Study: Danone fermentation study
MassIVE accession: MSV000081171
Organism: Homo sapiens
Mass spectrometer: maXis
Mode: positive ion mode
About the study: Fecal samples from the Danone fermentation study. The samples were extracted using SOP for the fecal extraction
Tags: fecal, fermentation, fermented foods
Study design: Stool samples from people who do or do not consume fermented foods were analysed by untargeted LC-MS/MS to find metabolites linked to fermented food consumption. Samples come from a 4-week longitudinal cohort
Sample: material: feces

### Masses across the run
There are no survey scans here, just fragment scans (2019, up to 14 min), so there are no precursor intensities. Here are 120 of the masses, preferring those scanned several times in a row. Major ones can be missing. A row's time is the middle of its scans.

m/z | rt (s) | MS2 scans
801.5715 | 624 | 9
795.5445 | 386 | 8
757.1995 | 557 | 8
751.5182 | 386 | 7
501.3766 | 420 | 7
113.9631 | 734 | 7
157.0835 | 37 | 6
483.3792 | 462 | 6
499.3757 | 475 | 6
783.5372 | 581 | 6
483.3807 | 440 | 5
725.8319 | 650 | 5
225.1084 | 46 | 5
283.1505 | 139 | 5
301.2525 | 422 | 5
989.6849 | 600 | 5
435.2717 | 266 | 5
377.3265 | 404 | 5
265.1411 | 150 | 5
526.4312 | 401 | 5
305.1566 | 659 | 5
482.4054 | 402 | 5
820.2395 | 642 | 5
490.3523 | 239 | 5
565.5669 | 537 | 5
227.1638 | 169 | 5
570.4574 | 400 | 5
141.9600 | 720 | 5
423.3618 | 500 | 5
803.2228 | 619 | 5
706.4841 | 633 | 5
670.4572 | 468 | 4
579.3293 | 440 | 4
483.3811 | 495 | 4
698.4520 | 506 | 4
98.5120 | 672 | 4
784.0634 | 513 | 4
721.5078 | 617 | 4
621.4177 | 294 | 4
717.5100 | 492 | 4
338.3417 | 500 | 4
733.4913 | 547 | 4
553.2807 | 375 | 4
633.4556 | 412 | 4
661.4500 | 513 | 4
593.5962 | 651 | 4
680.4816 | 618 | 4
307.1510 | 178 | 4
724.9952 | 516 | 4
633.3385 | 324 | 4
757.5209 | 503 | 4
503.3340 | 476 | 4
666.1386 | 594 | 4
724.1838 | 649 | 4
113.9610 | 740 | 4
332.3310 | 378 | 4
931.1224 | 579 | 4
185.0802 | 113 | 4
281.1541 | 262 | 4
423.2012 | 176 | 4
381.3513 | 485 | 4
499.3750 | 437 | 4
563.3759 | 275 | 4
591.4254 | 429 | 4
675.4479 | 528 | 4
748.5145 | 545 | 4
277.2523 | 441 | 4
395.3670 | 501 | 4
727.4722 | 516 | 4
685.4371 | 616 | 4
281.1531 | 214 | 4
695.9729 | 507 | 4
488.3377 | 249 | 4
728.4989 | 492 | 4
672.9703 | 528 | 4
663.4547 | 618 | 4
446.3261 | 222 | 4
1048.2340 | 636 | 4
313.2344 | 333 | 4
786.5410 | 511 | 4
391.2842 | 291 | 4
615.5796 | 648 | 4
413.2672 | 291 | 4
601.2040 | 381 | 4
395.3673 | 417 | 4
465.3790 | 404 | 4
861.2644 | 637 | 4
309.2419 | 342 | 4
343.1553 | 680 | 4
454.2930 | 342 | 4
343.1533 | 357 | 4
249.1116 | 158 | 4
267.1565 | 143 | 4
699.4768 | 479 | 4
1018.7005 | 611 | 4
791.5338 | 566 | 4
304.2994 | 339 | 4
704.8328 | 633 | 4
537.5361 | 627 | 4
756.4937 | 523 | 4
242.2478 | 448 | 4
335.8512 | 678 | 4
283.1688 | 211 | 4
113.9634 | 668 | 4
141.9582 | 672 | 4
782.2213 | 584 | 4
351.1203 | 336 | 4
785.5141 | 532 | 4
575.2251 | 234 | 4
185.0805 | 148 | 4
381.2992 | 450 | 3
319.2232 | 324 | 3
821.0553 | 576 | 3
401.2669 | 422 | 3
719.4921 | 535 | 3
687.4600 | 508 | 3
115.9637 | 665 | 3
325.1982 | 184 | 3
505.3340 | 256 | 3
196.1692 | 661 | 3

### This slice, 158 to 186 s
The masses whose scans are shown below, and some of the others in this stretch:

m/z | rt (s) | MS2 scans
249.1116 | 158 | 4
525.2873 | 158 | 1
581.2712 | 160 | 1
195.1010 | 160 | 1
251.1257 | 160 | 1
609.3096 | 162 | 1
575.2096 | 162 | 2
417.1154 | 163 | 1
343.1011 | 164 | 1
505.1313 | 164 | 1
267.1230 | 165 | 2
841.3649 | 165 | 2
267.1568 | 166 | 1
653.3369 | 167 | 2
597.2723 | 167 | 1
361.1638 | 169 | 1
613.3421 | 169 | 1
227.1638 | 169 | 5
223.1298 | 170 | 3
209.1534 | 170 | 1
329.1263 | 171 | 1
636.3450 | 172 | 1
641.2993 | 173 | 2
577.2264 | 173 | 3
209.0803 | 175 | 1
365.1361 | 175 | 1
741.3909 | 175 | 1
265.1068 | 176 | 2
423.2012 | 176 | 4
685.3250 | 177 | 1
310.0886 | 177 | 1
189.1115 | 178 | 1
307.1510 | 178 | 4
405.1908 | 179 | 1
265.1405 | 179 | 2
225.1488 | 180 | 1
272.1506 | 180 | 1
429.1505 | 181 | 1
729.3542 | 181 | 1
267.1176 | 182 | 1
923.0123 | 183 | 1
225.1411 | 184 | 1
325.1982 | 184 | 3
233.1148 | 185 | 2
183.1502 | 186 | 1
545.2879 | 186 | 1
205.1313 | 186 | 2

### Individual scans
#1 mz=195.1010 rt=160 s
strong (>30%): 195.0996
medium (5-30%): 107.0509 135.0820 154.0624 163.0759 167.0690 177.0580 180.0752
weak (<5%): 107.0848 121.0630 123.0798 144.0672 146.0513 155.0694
Precursor loses C2H4 to 167.0690. By mass alone: 107.0848 C8H11+.

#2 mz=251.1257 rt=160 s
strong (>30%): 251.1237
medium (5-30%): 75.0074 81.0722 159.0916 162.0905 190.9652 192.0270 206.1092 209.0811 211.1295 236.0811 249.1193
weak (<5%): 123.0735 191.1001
Tentative composition C12H20NaO4+. A better scan would help confirm this.

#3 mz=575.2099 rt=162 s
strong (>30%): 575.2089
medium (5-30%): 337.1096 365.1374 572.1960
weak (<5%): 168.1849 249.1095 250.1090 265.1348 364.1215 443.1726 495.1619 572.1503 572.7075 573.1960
Composition C27H36NaO12+; not identified further.

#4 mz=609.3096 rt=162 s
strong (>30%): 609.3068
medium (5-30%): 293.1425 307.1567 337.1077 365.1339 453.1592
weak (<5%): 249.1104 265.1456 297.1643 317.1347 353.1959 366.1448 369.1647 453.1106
Composition C26H50NaO14+; not identified further. This ion alone may not settle the call.

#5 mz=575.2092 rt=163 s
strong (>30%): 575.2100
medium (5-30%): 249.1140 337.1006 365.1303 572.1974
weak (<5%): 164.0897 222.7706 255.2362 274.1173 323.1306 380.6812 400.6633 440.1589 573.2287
Tentative composition C27H36NaO12+. A better scan would help confirm this.

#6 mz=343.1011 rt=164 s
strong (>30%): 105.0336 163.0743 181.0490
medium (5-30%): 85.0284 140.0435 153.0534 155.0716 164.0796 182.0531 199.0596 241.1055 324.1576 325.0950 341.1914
Tentative composition C15H19O9+. A better scan would help confirm this.
Annotated peaks:
  85.0284: C4H5O2+
  105.0336: C7H5O+
  163.0743: C10H11O2+
  181.0490: C9H9O4+
  199.0596: C9H11O5+
  241.1055: C12H17O5+

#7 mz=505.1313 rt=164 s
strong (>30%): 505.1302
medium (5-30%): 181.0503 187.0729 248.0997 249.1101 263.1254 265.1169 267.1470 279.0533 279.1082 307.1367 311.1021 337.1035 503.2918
Tentative composition C22H26NaO12+. A better scan would help confirm this.
Chance of each structure for C22H26O12 [M+Na]+:
  8% COc1cc(OC2OC(COC(=O)c3cc(OC)c(O)c(OC)c3)C(O)C(O)C2O)ccc1O
  6% 4-Hydroxy-2-methoxyphenol 1-O-(6-O-syringoyl)glucoside, COc1cc(O)ccc1OC1OC(COC(=O)c2cc(OC)c(O)c(OC)c2)C(O)C(O)C1O
  3% COc1ccc(OC2OC(COC(=O)c3cc(OC)c(O)c(OC)c3)C(O)C(O)C2O)c(O)c1
  83% other
Annotated peaks:
  181.0503: C9H9O4+
  187.0729: C10H12NaO2+
  249.1101: C12H18NaO4+
  263.1254: C13H20NaO4+
  279.1082: C11H19O8+
  337.1035: C18H18NaO5+

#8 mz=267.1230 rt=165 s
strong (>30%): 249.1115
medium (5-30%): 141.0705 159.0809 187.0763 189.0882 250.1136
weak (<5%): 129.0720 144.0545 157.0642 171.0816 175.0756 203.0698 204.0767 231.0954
C14H19O5+; most likely C14H18O5 as [M+H]+. No structure assigned.
Annotated peaks:
  141.0705: C11H9+
  159.0809: C11H11O+
  203.0698: C12H11O3+
  249.1115: C14H17O4+ (loss of H2O)

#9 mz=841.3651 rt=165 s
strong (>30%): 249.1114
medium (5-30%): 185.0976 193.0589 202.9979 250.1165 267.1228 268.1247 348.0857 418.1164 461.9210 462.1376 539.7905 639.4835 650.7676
Composition C44H57O16+; not identified further. A better scan would help confirm this.
Annotated peaks:
  249.1114: C14H17O4+
  267.1228: C14H19O5+

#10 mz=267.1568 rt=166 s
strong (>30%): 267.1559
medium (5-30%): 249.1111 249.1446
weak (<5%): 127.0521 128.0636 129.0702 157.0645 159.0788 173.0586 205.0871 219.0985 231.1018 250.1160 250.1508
Composition C13H24NaO4+; not identified further. A better scan would help confirm this.

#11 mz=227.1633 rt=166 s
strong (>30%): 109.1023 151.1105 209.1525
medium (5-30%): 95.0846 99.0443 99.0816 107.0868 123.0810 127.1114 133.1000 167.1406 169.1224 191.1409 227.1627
C13H23O3+; most likely C13H22O3 as [M+H]+. No structure assigned. A better scan would help confirm this.
Annotated peaks:
  95.0846: C7H11+
  99.0443: C5H7O2+
  123.0810: C8H11O+
  127.1114: C8H15O+
  133.1000: C10H13+
  169.1224: C10H17O2+ (loss of C3H6O)
  209.1525: C13H21O2+ (loss of H2O)
  227.1627: C13H23O3+ (precursor)

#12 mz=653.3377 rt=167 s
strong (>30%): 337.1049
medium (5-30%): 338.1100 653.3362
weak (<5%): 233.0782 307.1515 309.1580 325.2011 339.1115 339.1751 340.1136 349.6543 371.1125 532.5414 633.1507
Tentative composition C28H54NaO15+. This ion alone may not settle the call.

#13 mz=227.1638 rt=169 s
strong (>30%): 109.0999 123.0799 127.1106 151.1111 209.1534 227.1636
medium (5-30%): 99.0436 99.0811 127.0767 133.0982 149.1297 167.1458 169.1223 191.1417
C13H23O3+; most likely C13H22O3 as [M+H]+. No structure assigned.
Chance of each structure for C13H22O3 [M+H]+:
  19% 6,6-dimethyl-2,5,10-undecanetrione, CC(=O)CCCC(C)(C)C(=O)CCC(C)=O
  81% other
Annotated peaks:
  99.0436: C5H7O2+
  99.0811: C6H11O+
  123.0799: C8H11O+
  127.1106: C8H15O+
  151.1111: C10H15O+ (loss of C3H8O2)
  169.1223: C10H17O2+ (loss of C3H6O)
  191.1417: C13H19O+ (loss of 2 H2O)
  209.1534: C13H21O2+ (loss of H2O)
  227.1636: C13H23O3+ (precursor)

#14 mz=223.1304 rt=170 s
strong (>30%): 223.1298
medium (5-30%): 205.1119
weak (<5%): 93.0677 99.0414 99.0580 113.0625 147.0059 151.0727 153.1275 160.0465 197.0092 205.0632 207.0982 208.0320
Tentative composition C11H20NaO3+. A better scan would help confirm this.

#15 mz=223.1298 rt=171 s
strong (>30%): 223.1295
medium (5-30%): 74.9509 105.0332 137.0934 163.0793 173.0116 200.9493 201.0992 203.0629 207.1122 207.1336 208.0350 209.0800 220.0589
Tentative composition C11H20NaO3+. A better scan would help confirm this.

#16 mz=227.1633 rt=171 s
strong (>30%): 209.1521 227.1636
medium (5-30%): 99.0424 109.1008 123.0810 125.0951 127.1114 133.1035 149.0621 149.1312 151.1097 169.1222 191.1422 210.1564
C13H23O3+; most likely C13H22O3 as [M+H]+. No structure assigned.

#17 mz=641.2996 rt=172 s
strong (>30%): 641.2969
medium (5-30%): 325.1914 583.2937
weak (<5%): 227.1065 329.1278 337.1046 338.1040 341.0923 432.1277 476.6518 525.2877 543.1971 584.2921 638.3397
No annotation.

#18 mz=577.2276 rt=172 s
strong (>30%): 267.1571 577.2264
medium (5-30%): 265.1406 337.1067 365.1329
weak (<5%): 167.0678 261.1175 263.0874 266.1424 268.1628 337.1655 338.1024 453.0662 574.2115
Tentative composition C27H38NaO12+. A better scan would help confirm this.
Annotated peaks:
  167.0678: C7H12NaO3+
  263.0874: C12H16NaO5+
  265.1406: C13H22NaO4+
  267.1571: C13H24NaO4+
  337.1655: C18H25O6+
  577.2264: C27H38NaO12+ (precursor)

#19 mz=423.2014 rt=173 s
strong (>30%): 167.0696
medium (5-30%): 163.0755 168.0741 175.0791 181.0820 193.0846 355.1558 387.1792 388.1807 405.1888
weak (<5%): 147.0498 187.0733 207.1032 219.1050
C22H31O8+; most likely C22H30O8 as [M+H]+. No structure assigned. A better scan would help confirm this.
Chance of each structure for C22H30O8 [M+H]+:
  30% 5,5'-Dimethoxysecoisolariciresinol, COc1cc(CC(CO)C(CO)Cc2cc(OC)c(O)c(OC)c2)cc(OC)c1O
  3% COc1cc(O)c(C(O)C(C)C(CO)Cc2cc(O)c(OC)c(OC)c2)cc1OC (in silico)
  67% other
Annotated peaks:
  163.0755: C10H11O2+
  167.0696: C9H11O3+
  193.0846: C11H13O3+
  387.1792: C22H27O6+ (loss of 2 H2O)
  405.1888: C22H29O7+ (loss of H2O)

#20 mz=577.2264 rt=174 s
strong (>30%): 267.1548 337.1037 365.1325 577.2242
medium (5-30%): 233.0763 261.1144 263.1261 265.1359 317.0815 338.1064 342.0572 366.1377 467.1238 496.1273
Tentative composition C27H38NaO12+. A better scan would help confirm this.
Annotated peaks:
  267.1548: C13H24NaO4+
  317.0815: C20H13O4+
  337.1037: C18H18NaO5+
  577.2242: C27H38NaO12+ (precursor)

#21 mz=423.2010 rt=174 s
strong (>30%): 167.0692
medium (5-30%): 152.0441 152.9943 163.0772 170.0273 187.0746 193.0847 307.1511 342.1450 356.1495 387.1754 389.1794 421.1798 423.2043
C22H31O8+; most likely C22H30O8 as [M+H]+. No structure assigned.
Chance of each structure for C22H30O8 [M+H]+:
  38% 5,5'-Dimethoxysecoisolariciresinol, COc1cc(CC(CO)C(CO)Cc2cc(OC)c(O)c(OC)c2)cc(OC)c1O
  62% other
Annotated peaks:
  167.0692: C9H11O3+
  187.0746: C12H11O2+
  193.0847: C11H13O3+
  423.2043: C22H31O8+ (precursor)

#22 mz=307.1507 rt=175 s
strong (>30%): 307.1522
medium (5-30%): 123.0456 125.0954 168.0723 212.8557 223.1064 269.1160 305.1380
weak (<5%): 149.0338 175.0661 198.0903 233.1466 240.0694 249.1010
Tentative composition C15H24NaO5+. A better scan would help confirm this.

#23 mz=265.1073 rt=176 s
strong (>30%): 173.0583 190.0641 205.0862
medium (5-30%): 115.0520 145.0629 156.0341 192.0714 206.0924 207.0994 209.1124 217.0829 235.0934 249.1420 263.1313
Tentative composition C14H17O5+.

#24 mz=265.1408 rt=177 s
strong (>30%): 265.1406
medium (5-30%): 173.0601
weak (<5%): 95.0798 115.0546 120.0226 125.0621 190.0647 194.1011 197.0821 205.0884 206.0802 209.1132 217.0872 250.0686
Tentative composition C13H22NaO4+. A better scan would help confirm this.

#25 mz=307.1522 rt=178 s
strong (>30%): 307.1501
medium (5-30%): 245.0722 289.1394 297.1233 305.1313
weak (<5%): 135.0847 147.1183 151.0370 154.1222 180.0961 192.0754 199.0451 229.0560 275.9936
Tentative composition C15H24NaO5+. A better scan would help confirm this.

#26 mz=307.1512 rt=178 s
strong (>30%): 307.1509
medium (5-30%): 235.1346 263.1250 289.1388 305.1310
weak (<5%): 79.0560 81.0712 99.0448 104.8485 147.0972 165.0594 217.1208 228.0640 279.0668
Tentative composition C15H24NaO5+.

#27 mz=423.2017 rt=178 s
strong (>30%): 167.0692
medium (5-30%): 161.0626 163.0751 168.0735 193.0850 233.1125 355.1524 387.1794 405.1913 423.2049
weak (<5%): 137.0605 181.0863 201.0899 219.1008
Tentatively 5,5'-Dimethoxysecoisolariciresinol, COc1cc(CC(CO)C(CO)Cc2cc(OC)c(O)c(OC)c2)cc(OC)c1O (C22H30O8, [M+H]+).
Chance of each structure for C22H30O8 [M+H]+:
  56% 5,5'-Dimethoxysecoisolariciresinol, COc1cc(CC(CO)C(CO)Cc2cc(OC)c(O)c(OC)c2)cc(OC)c1O
  44% other
Annotated peaks:
  163.0751: C10H11O2+
  167.0692: C9H11O3+
  193.0850: C11H13O3+
  355.1524: C21H23O5+
  387.1794: C22H27O6+ (loss of 2 H2O)
  405.1913: C22H29O7+ (loss of H2O)
  423.2049: C22H31O8+ (precursor)

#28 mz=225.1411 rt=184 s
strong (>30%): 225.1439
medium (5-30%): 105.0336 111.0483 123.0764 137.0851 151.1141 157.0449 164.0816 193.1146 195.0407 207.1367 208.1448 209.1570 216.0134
Precursor loses CH4O to 193.1146.

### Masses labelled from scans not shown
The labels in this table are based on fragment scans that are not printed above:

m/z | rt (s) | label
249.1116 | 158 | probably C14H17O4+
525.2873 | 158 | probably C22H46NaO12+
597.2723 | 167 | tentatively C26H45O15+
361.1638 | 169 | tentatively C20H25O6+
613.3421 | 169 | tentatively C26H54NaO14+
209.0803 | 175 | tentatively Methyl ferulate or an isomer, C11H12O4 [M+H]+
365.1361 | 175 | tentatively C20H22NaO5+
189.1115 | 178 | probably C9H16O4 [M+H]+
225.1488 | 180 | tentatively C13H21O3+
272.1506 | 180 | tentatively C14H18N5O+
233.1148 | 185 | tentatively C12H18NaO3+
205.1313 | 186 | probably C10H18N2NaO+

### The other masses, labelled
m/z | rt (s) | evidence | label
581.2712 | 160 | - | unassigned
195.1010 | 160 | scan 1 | unassigned
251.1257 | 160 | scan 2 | tentatively C12H20NaO4+
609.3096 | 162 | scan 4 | probably C26H50NaO14+
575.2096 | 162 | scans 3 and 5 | probably C27H36NaO12+
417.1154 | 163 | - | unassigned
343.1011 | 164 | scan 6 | tentatively C15H19O9+
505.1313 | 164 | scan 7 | tentatively C22H26NaO12+
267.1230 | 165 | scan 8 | probably C14H18O5 [M+H]+
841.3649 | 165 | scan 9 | probably C44H57O16+
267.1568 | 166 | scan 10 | probably C13H24NaO4+
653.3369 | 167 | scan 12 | tentatively C28H54NaO15+
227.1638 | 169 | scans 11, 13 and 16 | probably C13H22O3 [M+H]+
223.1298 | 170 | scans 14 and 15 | tentatively C11H20NaO3+
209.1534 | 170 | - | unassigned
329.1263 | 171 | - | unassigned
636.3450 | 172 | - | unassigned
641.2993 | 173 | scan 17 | unassigned
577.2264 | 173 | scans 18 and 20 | tentatively C27H38NaO12+
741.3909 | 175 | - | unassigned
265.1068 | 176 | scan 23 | tentatively C14H17O5+
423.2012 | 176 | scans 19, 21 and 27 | tentatively 5,5'-Dimethoxysecoisolariciresinol, C22H30O8 [M+H]+
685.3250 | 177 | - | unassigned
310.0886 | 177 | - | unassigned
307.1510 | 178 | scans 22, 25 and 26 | tentatively C15H24NaO5+
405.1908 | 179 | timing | probably [M+H-H2O]+ of the molecule that gives 423.2012 (tentatively 5,5'-Dimethoxysecoisolariciresinol)
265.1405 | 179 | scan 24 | tentatively C13H22NaO4+
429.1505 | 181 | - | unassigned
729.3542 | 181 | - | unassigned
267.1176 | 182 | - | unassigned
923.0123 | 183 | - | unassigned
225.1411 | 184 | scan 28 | unassigned
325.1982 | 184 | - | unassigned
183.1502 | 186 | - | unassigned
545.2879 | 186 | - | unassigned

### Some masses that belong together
- At 176 s, 2 masses probably come from one molecule, tentatively 5,5'-Dimethoxysecoisolariciresinol (C22H30O8): 423.2012 [M+H]+ and 405.1908 [M+H-H2O]+.